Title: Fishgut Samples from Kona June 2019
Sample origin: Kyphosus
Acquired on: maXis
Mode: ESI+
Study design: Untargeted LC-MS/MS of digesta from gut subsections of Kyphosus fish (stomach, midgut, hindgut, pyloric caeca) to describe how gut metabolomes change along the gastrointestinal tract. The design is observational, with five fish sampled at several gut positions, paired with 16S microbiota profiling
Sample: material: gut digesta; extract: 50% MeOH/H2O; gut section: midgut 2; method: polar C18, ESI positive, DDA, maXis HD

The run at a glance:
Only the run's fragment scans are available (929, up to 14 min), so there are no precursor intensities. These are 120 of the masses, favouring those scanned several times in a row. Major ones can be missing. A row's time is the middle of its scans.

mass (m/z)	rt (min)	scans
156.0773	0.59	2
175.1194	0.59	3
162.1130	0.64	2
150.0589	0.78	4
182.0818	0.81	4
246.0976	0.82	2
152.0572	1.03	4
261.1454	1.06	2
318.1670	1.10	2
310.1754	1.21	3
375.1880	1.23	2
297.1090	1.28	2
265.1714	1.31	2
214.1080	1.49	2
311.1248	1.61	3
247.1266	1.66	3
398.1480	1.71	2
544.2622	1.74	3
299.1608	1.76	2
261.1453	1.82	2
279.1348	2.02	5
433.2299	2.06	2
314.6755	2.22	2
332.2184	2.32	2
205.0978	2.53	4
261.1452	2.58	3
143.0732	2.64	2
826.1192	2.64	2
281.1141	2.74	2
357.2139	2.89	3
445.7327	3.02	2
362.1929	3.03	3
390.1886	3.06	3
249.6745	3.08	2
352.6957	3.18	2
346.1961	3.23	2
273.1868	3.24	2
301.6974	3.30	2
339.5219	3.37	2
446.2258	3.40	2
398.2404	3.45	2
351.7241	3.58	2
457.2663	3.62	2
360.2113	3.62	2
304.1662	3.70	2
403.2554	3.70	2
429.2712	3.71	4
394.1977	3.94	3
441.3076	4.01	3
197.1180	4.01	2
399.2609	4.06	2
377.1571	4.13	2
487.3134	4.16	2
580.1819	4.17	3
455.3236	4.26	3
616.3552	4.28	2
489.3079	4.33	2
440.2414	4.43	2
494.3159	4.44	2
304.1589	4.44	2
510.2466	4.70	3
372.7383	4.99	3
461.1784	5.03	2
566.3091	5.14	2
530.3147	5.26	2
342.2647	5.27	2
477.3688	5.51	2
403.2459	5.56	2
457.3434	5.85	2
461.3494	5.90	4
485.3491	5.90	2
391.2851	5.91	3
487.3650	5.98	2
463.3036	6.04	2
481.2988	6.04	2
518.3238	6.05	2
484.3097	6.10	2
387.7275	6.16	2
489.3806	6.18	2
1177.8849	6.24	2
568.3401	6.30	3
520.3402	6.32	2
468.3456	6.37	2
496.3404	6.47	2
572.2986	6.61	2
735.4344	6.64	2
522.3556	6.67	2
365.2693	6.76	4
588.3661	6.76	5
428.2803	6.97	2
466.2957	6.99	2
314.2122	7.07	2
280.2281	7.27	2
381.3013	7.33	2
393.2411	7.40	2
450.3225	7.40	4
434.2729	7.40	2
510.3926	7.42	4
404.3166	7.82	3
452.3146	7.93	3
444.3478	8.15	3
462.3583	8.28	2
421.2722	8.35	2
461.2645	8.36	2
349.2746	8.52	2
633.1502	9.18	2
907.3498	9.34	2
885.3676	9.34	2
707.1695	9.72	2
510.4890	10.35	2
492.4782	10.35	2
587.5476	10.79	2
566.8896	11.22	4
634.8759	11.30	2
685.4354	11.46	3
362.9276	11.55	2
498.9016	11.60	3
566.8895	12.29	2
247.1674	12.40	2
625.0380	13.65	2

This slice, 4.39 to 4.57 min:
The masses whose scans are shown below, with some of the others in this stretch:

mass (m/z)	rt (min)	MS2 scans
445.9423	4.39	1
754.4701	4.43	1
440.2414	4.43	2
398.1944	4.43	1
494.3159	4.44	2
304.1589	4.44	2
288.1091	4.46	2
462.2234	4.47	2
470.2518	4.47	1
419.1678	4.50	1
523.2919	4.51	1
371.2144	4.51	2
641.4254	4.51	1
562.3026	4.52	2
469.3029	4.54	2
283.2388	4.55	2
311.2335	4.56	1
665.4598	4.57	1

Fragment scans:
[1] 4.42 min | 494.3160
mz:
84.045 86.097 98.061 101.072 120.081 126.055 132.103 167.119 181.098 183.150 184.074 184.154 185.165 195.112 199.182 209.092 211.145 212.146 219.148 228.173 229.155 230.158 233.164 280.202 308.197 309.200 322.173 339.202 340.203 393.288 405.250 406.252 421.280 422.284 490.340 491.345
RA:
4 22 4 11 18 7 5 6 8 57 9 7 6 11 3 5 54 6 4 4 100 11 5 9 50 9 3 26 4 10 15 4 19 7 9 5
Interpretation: By mass alone: 167.119 C9H15N2O+, 120.081 C8H10N+, 101.072 C4H9N2O+, 86.097 C5H12N+.

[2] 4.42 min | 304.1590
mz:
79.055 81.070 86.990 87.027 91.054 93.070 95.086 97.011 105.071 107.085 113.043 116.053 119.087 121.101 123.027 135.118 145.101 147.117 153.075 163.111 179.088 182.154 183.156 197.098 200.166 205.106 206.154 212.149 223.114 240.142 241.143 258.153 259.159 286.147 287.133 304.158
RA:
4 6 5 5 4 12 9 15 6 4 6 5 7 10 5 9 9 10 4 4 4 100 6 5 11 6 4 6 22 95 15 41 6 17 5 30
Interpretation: Likely formula C14H25NO4S ([M+H]+, ion C14H26NO4S+). Confidence 0.93. Likely class: Carboxylic acids and derivatives.
Ranked candidates for C14H25NO4S [M+H]+:
0.15 O=C(O)CCCCCCCCCC1NC(C(=O)O)CS1 (in silico)
0.85 other
Annotated peaks:
79.055: C6H7+
81.070: C6H9+
86.990: C3H3OS+
87.027: C4H7S+
93.070: C7H9+
95.086: C7H11+
97.011: C5H5S+
105.071: C8H9+
113.043: C6H9S+ (loss of C8H17NO4)
116.053: C5H10NS+ (loss of C9H16O4)
119.087: C9H11+
121.101: C9H13+ (loss of C5H13NO4S)
123.027: C7H7S+
135.118: C10H15+ (loss of C4H11NO4S)
145.101: C11H13+
147.117: C11H15+
163.111: C11H15O+
182.154: C11H20NO+ (loss of C3H6O3S)
200.166: C11H22NO2+ (loss of C3H4O2S)
205.106: C13H17S+
206.154: C13H20NO+
240.142: C13H22NOS+ (loss of CH2O2 + H2O)
258.153: C13H24NO2S+ (loss of CH2O2)
286.147: C14H24NO3S+ (loss of H2O)
287.133: C14H23O4S+ (loss of NH3)
304.158: C14H26NO4S+ precursor

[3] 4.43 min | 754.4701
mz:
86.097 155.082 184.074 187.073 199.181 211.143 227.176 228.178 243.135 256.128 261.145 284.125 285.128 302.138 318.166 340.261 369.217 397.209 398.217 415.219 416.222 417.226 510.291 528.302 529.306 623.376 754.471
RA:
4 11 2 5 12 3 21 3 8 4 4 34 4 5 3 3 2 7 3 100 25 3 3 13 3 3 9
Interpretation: Best ion formula, uncertain: C36H64N7O10+. Confidence 0.69.
Annotated peaks:
86.097: C5H12N+
155.082: C7H11N2O2+
199.181: C11H23N2O+
227.176: C12H23N2O2+
243.135: C11H19N2O4+
284.125: C12H18N3O5+
415.219: C18H31N4O7+
528.302: C19H42N7O10+
754.471: C36H64N7O10+ precursor

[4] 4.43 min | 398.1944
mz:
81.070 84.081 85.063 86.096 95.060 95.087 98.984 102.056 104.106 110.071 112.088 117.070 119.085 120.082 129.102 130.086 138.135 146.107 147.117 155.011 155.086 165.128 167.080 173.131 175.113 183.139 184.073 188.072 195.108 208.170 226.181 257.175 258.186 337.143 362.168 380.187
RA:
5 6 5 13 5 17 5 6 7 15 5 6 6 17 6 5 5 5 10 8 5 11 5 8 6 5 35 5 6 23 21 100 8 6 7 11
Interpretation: Best ion formula, uncertain: C16H33NO8P+. Confidence 0.80. Likely class: Glycerophospholipids.
Annotated peaks:
81.070: C6H9+
84.081: C5H10N+
86.096: C5H12N+
95.087: C7H11+
98.984: H4O4P+
102.056: C4H8NO2+
117.070: C9H9+
120.082: C8H10N+
130.086: C6H12NO2+
147.117: C11H15+
155.011: C3H8O5P+
155.086: C12H11+
165.128: C11H17O+
175.113: C12H15O+
183.139: C11H19O2+
184.073: C5H15NO4P+
208.170: C13H22NO+
226.181: C13H24NO2+ (loss of C3H9O6P)
257.175: C14H25O4+ (loss of C2H8NO4P)
337.143: C14H26O7P+ (loss of C2H7NO)

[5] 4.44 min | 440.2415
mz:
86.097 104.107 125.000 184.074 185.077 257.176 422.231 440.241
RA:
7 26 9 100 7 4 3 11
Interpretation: [M+H]+ of PC 11:0, C19H38NO8P. Confidence 0.97.
Annotated peaks:
86.097: C5H12N+
104.107: C5H14NO+
125.000: C2H6O4P+
184.074: C5H15NO4P+
440.241: C19H39NO8P+ precursor

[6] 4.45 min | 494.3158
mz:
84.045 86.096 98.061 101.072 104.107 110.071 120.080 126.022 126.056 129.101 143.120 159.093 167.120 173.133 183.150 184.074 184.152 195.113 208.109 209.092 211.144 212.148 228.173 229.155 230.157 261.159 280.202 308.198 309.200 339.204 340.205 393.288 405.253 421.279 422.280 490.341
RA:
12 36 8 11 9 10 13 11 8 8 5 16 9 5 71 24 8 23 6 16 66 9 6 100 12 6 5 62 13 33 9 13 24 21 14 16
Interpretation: By mass alone: 173.133 C13H17+, 126.056 C6H8NO2+, 110.071 C5H8N3+, 104.107 C5H14NO+, 101.072 C4H9N2O+, 98.061 C5H8NO+, 86.096 C5H12N+, 84.045 C4H6NO+.

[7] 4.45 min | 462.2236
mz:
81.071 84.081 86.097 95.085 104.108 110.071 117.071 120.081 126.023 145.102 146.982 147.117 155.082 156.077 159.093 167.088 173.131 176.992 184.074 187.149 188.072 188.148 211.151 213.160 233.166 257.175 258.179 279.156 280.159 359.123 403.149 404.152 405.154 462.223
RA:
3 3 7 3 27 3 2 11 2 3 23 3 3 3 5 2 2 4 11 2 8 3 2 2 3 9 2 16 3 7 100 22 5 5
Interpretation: Appears at about the same time as scan 5, and together they fit one molecule, C19H38NO8P, as [M+H]+ there and [M+Na]+ here. The ion is then C19H38NNaO8P+.
Ranked candidates for C19H38NO8P [M+Na]+:
0.09 CCCCCCC(=O)OC(COC(=O)CCC)COP(=O)([O-])OCC[N+](C)(C)C
0.91 other
Annotated peaks:
86.097: C5H12N+
104.108: C5H14NO+
120.081: C8H10N+
146.982: C2H5NaO4P+
188.072: C11H10NO2+
257.175: C14H25O4+
359.123: C14H25NaO7P+ (loss of C5H13NO)
403.149: C16H29NaO8P+ (loss of C3H9N)
462.223: C19H38NNaO8P+ precursor

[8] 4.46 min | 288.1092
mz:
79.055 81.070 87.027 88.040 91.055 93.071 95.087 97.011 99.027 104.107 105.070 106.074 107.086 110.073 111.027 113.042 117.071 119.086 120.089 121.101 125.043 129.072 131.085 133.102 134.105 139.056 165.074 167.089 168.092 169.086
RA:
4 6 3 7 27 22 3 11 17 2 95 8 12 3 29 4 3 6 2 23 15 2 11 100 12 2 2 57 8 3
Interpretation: Best ion formula, uncertain: C13H22NO2S2+. Confidence 0.89.
Annotated peaks:
79.055: C6H7+
81.070: C6H9+
88.040: C3H6NO2+
91.055: C7H7+ (loss of C6H15NO2S2)
93.071: C7H9+ (loss of C6H13NO2S2)
97.011: C5H5S+ (loss of C8H17NO2S)
99.027: C5H7S+ (loss of C8H15NO2S)
105.070: C8H9+ (loss of C5H13NO2S2)
107.086: C8H11+ (loss of C5H11NO2S2)
111.027: C6H7S+ (loss of C7H15NO2S)
119.086: C9H11+ (loss of C4H11NO2S2)
121.101: C9H13+ (loss of C4H9NO2S2)
125.043: C7H9S+ (loss of C6H13NO2S)
131.085: C10H11+
133.102: C10H13+ (loss of C3H9NO2S2)
167.089: C10H15S+ (loss of C3H7NO2S)

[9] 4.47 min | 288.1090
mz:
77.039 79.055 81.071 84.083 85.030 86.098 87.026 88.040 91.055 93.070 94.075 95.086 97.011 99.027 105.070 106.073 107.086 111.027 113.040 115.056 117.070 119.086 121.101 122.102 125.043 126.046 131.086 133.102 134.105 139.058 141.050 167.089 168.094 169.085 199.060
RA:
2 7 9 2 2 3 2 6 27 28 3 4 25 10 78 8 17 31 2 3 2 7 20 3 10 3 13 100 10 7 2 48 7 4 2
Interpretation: Best ion formula, uncertain: C13H22NO2S2+. Confidence 0.89.
Annotated peaks:
79.055: C6H7+
81.071: C6H9+
88.040: C3H6NO2+
91.055: C7H7+ (loss of C6H15NO2S2)
93.070: C7H9+ (loss of C6H13NO2S2)
97.011: C5H5S+ (loss of C8H17NO2S)
99.027: C5H7S+ (loss of C8H15NO2S)
105.070: C8H9+ (loss of C5H13NO2S2)
107.086: C8H11+ (loss of C5H11NO2S2)
111.027: C6H7S+ (loss of C7H15NO2S)
119.086: C9H11+ (loss of C4H11NO2S2)
121.101: C9H13+ (loss of C4H9NO2S2)
125.043: C7H9S+ (loss of C6H13NO2S)
131.086: C10H11+
133.102: C10H13+ (loss of C3H9NO2S2)
139.058: C8H11S+ (loss of C5H11NO2S)
167.089: C10H15S+ (loss of C3H7NO2S)

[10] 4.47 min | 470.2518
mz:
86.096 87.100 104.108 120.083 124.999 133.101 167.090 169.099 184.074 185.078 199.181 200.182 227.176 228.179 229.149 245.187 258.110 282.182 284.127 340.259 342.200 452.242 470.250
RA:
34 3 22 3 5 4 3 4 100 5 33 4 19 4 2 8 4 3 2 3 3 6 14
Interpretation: Tentatively the lipid LPC 12:1;O2 (C20H40NO9P, [M+H]+). Confidence 0.52.
Annotated peaks:
86.096: C5H12N+
104.108: C5H14NO+
124.999: C2H6O4P+
184.074: C5H15NO4P+
452.242: C20H39NO8P+ (loss of H2O)
470.250: C20H41NO9P+ precursor

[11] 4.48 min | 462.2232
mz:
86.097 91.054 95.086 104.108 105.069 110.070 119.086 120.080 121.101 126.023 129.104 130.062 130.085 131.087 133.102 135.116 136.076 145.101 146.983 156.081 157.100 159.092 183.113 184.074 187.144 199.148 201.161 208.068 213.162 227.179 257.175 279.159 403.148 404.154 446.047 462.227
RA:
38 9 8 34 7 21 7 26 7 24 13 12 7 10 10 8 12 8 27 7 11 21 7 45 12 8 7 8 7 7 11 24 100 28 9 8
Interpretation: Appears at about the same time as scan 5, and the two masses fit one molecule, C19H38NO8P, as [M+H]+ there and [M+Na]+ here. That would make the ion C19H38NNaO8P+.
Ranked candidates for C19H38NO8P [M+Na]+:
0.09 CCCCCCC(=O)OC(COC(=O)CCC)COP(=O)([O-])OCC[N+](C)(C)C
0.91 other
Annotated peaks:
86.097: C5H12N+
91.054: C7H7+
95.086: C7H11+
104.108: C5H14NO+
119.086: C9H11+
120.080: C8H10N+
121.101: C9H13+
133.102: C10H13+
136.076: C8H10NO+
145.101: C11H13+
146.983: C2H5NaO4P+
156.081: C11H10N+
199.148: C15H19+
257.175: C14H25O4+
279.159: C14H24NaO4+ (loss of C5H14NO4P)
462.227: C19H38NNaO8P+ precursor

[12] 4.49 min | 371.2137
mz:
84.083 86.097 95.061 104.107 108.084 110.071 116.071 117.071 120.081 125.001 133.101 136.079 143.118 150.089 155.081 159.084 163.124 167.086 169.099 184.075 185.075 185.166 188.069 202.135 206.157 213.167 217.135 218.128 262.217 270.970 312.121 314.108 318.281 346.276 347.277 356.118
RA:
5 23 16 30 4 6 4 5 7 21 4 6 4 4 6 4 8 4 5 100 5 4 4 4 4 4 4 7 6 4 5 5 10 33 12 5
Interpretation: By mass alone: 163.124 C10H15N2+, 120.081 C8H10N+, 110.071 C5H8N3+, 104.107 C5H14NO+, 95.061 C5H7N2+, 86.097 C5H12N+.

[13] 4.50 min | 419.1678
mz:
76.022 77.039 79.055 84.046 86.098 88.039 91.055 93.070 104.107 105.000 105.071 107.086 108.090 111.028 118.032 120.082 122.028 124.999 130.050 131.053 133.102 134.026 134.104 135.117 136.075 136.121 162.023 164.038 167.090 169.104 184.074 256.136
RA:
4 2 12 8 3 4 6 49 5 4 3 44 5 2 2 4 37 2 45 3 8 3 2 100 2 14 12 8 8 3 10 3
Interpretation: By mass alone: 135.117 C10H15+, 133.102 C10H13+, 130.050 C5H8NO3+, 107.086 C8H11+, 93.070 C7H9+, 91.055 C7H7+, 79.055 C6H7+. Candidate ion formulas, none certain: C18H31N2O5S2+, score 0.25.

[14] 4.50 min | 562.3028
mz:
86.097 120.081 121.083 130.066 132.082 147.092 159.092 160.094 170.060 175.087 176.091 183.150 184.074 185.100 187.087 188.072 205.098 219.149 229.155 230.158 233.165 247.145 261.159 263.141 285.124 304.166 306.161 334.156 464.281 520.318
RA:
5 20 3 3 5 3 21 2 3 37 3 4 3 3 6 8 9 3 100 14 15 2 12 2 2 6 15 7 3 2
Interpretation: Likely formula C31H39N5O5 ([M+H]+, ion C31H40N5O5+). Confidence 0.95.
Annotated peaks:
86.097: C5H12N+
120.081: C8H10N+
132.082: C9H10N+
159.092: C10H11N2+
175.087: C10H11N2O+
187.087: C11H11N2O+
188.072: C11H10NO2+
205.098: C11H13N2O2+
229.155: C11H21N2O3+
304.166: C16H22N3O3+
306.161: C19H20N3O+
334.156: C20H20N3O2+

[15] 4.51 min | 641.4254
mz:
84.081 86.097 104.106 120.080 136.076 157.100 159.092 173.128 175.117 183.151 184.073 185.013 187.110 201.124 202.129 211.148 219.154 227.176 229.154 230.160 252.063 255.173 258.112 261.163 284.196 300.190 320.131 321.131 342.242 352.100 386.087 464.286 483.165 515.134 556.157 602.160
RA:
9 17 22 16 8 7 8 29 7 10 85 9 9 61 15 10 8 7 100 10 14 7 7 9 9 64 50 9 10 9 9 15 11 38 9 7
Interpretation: By mass alone: 159.092 C10H11N2+, 86.097 C5H12N+, 84.081 C5H10N+.

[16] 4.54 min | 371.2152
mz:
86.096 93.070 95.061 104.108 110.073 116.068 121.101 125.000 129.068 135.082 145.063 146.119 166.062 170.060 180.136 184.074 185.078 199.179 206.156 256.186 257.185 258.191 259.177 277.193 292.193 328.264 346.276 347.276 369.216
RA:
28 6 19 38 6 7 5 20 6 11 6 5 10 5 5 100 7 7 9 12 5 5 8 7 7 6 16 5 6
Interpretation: By mass alone: 104.108 C5H14NO+, 95.061 C5H7N2+, 93.070 C7H9+, 86.096 C5H12N+.

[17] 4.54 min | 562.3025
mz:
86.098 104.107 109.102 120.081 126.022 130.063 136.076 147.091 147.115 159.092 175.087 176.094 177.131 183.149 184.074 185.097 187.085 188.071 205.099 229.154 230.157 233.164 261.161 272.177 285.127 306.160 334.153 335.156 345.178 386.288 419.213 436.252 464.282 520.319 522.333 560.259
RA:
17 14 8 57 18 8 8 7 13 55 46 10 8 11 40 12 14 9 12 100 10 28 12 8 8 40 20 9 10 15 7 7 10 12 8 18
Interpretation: By mass alone: 159.092 C10H11N2+, 136.076 C8H10NO+, 120.081 C8H10N+, 104.107 C5H14NO+.

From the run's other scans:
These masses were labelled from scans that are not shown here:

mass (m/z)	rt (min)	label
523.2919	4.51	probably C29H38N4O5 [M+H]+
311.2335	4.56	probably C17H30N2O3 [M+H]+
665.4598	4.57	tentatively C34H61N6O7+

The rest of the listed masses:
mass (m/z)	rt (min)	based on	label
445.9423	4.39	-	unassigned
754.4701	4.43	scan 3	tentatively C36H64N7O10+
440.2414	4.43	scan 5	PC 11:0, C19H38NO8P [M+H]+
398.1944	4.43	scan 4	tentatively C16H33NO8P+
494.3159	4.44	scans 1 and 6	unassigned
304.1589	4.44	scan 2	probably C14H25NO4S [M+H]+
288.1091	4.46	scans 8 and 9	tentatively C13H22NO2S2+
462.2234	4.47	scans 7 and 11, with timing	probably [M+Na]+ of the molecule that gives 440.2414 (PC 11:0)
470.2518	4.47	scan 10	tentatively LPC 12:1;O2, C20H40NO9P [M+H]+
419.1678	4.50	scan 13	unassigned
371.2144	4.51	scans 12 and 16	unassigned
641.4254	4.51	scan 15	unassigned
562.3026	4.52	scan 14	probably C31H39N5O5 [M+H]+
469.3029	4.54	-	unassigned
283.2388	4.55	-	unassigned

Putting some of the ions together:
- At 4.43 min, 2 masses probably come from one molecule, PC 11:0 (C19H38NO8P): 440.2414 [M+H]+ and 462.2234 [M+Na]+.